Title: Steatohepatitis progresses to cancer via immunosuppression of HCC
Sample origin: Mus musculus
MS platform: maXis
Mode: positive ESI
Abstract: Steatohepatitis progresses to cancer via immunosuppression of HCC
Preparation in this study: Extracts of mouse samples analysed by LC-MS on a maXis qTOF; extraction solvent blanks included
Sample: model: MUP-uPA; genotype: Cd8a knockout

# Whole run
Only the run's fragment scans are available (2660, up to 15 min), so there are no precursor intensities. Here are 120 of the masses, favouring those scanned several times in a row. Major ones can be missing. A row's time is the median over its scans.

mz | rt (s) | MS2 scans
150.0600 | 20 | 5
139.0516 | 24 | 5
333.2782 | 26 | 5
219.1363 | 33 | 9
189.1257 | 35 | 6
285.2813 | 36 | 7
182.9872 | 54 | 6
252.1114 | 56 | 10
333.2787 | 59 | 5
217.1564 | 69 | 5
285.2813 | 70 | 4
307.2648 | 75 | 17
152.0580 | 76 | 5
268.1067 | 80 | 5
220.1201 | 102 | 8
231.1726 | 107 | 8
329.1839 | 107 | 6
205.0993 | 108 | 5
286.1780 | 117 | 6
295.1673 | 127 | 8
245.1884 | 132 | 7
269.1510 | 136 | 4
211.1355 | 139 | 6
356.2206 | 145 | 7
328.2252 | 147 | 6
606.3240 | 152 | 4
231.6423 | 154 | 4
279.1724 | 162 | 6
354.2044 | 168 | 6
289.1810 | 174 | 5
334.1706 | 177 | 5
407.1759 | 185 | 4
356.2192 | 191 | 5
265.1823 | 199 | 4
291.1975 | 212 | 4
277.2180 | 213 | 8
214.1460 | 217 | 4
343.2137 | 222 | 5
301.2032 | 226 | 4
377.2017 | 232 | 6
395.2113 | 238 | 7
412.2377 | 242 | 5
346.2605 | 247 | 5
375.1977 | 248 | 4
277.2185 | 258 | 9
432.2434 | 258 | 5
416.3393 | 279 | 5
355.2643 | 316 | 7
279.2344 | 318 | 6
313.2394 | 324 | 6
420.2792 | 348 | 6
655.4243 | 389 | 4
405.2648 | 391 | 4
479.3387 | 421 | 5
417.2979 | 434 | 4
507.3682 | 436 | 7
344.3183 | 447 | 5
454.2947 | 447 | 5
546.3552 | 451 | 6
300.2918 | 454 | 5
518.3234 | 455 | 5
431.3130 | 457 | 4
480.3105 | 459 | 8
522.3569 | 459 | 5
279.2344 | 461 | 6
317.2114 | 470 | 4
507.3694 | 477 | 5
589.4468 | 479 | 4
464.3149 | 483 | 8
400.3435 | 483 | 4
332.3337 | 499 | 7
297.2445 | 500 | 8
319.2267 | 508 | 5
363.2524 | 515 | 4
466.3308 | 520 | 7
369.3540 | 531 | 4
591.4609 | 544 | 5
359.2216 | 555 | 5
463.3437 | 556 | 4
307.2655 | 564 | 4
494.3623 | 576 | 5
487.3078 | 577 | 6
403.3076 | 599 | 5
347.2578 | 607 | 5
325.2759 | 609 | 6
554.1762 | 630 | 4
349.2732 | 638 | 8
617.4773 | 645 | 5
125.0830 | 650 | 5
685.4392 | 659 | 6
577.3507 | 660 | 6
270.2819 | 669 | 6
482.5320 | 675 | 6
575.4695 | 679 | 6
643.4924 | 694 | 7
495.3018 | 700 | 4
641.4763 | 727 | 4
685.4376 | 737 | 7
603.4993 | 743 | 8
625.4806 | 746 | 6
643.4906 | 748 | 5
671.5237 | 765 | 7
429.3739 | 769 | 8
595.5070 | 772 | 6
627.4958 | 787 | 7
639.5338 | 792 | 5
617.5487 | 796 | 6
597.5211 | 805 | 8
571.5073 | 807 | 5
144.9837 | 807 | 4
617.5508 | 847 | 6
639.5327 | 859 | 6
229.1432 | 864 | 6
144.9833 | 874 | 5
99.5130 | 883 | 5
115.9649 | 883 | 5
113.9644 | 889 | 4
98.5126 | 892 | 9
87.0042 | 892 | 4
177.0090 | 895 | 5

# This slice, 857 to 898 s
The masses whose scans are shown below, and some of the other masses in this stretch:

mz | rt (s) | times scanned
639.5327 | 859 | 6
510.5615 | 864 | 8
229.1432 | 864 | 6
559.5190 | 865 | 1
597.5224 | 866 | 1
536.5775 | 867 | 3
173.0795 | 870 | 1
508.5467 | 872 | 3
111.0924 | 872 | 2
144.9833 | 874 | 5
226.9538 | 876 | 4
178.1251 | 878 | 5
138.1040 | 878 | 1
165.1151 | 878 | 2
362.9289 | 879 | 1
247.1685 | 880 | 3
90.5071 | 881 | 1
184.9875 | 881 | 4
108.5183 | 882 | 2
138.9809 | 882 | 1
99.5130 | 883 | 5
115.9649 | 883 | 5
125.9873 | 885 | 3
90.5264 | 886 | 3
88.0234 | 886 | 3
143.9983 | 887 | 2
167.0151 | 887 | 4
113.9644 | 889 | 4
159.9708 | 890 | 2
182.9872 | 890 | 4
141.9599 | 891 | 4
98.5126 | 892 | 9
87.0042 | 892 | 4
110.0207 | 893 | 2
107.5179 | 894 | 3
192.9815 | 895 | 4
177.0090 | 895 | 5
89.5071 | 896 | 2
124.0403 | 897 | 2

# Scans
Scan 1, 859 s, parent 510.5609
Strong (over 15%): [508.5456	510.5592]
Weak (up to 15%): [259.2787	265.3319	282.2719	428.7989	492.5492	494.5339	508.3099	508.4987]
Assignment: Tentative composition C34H72NO+.

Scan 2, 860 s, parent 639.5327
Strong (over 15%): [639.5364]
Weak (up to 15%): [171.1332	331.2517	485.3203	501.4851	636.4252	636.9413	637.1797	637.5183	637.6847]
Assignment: Tentative composition C40H72NaO4+. This ion alone may not settle the call.

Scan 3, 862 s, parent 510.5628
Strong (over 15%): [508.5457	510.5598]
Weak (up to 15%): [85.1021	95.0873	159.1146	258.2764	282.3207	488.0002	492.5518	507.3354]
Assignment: Composition C34H72NO+; not identified further. This scan alone may not settle the call.

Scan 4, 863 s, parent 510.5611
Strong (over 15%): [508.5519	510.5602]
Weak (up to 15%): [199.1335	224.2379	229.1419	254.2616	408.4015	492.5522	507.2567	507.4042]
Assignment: Composition C34H72NO+; not identified further. This scan alone may not settle the call.

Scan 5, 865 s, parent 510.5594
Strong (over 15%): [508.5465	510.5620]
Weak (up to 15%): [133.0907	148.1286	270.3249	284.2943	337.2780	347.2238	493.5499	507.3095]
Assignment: Composition C34H72NO+; not identified further. This scan alone may not settle the call.

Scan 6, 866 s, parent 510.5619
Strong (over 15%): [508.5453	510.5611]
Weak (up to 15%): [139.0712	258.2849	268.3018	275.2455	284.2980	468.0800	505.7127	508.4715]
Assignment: Composition C34H72NO+; not identified further. This scan alone may not settle the call.

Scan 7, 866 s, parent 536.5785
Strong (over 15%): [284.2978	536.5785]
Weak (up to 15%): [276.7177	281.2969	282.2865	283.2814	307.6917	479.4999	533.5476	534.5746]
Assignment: Tentative composition C36H74NO+. This scan alone may not settle the call.

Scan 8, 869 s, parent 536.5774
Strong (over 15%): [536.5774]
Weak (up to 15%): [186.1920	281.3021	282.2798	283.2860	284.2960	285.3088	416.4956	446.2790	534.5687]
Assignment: Tentative composition C36H74NO+.

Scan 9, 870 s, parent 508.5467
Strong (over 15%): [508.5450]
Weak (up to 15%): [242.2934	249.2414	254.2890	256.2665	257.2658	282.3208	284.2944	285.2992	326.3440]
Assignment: Tentative composition C34H70NO+.

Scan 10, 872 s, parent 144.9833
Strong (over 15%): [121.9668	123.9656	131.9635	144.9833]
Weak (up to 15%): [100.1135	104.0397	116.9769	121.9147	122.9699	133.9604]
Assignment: Likely inorganic or metal-containing ion.

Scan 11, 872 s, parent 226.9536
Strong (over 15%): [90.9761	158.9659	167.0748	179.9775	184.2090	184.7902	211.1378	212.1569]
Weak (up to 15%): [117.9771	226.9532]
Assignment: Likely salt cluster ion. This scan alone may not settle the call.

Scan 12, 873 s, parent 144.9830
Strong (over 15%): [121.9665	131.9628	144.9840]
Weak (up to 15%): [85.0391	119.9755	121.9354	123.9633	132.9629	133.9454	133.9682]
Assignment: Likely inorganic or metal-containing ion.

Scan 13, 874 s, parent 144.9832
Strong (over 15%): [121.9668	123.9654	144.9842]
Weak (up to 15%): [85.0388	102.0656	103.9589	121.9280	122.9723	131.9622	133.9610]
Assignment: Likely inorganic or metal-containing ion.

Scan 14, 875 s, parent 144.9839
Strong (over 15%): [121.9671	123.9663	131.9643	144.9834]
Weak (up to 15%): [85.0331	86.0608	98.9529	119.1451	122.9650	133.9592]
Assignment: Tentative composition C5H2N2NaS+. This scan alone may not settle the call. Much of the strong signal is not assigned to this ion.

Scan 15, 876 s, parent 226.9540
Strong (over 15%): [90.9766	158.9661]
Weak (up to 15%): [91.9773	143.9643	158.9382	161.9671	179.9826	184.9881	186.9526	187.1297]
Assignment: Likely salt cluster ion.

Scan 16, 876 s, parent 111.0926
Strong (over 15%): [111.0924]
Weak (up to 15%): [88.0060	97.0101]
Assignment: Tentative composition C6H11N2+. This scan alone may not settle the call.

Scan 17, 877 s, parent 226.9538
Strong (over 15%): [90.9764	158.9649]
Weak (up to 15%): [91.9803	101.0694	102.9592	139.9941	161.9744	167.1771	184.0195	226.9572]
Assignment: Likely salt cluster ion. This scan alone may not settle the call.

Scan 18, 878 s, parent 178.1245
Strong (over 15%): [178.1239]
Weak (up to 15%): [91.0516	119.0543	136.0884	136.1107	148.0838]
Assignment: Composition C11H16NO+; not identified further. This scan alone may not settle the call.

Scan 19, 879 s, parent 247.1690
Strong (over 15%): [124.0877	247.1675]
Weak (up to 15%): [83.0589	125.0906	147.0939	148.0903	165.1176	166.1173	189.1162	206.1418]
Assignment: Tentative composition C12H19N6+.
Assigned peaks: 247.1675 precursor; 206.1418 C10H16N5+ (loss of C2H3N); 124.0877 C6H10N3+

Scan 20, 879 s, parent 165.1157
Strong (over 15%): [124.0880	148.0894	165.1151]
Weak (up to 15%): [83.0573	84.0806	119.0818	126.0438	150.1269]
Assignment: Precursor loses NH3 to 148.0894.

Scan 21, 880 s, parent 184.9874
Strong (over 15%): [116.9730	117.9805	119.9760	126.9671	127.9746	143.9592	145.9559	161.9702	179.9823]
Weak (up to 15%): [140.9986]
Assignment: Likely inorganic or metal-containing ion.

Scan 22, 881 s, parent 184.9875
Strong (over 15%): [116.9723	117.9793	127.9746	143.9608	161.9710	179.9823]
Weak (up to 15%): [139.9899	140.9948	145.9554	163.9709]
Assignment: Likely inorganic or metal-containing ion.

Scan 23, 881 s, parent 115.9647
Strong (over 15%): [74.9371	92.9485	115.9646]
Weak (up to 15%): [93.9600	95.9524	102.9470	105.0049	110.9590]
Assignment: Likely inorganic or metal-containing ion.

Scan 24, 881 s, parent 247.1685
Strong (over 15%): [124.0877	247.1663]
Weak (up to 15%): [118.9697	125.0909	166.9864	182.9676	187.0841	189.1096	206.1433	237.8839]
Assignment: Composition C12H19N6+; not identified further. This scan alone may not settle the call.
Assigned peaks: 247.1663 precursor; 124.0877 C6H10N3+

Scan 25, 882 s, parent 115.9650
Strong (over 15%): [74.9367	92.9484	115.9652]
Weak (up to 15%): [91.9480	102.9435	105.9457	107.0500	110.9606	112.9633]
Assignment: Likely inorganic or metal-containing ion.

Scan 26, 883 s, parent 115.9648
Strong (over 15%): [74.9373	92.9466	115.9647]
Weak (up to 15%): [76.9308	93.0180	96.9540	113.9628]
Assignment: Likely inorganic or metal-containing ion.

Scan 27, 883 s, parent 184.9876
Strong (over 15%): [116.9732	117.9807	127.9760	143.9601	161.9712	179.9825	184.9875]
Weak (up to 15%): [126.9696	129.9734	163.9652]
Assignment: Likely inorganic or metal-containing ion.

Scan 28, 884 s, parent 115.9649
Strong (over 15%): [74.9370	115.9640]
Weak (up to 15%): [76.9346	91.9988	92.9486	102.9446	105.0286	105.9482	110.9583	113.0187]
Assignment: Likely inorganic or metal-containing ion.

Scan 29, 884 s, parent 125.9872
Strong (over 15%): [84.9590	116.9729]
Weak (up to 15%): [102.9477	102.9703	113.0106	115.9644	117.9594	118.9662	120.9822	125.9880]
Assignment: Likely inorganic or metal-containing ion.

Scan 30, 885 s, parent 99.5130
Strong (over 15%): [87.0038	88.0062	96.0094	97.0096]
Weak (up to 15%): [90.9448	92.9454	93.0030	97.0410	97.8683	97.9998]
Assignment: Unassigned.

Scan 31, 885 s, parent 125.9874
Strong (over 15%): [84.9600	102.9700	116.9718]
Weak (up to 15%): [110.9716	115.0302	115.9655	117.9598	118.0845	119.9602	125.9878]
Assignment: Likely inorganic or metal-containing ion.

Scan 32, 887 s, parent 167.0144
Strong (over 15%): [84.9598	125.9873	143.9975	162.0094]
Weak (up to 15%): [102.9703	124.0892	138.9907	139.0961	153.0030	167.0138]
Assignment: Likely manganese adduct ion: MnC6H10NO+.

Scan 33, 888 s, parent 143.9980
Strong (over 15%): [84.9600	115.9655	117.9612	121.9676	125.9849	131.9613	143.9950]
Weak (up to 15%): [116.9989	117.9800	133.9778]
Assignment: Likely inorganic or metal-containing ion. This scan alone may not settle the call.

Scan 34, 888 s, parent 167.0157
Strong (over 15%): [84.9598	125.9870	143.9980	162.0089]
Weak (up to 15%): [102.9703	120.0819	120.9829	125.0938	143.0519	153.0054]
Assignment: Likely manganese adduct ion: MnC6H10NO+.

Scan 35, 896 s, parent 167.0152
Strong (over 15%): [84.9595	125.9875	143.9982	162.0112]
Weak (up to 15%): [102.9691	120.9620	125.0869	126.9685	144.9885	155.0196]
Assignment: Likely manganese adduct ion: MnC6H10NO+.

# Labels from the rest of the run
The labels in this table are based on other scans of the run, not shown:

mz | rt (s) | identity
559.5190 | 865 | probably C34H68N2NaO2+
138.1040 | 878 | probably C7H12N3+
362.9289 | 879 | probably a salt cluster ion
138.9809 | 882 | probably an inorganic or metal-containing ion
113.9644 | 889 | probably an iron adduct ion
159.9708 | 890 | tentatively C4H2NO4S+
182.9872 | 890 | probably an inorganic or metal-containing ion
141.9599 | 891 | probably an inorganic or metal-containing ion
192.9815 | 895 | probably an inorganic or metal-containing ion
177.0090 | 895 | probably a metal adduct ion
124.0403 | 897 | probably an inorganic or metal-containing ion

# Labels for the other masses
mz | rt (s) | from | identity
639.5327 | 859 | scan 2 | tentatively C40H72NaO4+
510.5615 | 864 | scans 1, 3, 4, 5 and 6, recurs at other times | tentatively C34H72NO+ (perhaps background, or a peak's tail)
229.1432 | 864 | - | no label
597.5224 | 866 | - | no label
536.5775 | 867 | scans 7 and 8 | tentatively C36H74NO+
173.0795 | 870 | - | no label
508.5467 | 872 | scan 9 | tentatively C34H70NO+
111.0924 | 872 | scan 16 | tentatively C6H11N2+
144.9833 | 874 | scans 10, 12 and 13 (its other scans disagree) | probably an inorganic or metal-containing ion
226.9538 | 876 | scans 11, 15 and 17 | probably a salt cluster ion
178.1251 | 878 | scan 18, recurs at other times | probably C11H16NO+ (perhaps background, or a peak's tail)
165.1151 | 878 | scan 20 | no label
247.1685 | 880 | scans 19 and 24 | tentatively C12H19N6+
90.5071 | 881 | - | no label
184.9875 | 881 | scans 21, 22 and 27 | probably an inorganic or metal-containing ion
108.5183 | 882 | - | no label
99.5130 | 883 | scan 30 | no label
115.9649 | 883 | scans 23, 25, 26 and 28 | probably an inorganic or metal-containing ion
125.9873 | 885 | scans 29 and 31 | probably an inorganic or metal-containing ion
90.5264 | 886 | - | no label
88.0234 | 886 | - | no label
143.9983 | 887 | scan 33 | probably an inorganic or metal-containing ion
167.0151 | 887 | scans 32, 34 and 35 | probably a manganese adduct ion
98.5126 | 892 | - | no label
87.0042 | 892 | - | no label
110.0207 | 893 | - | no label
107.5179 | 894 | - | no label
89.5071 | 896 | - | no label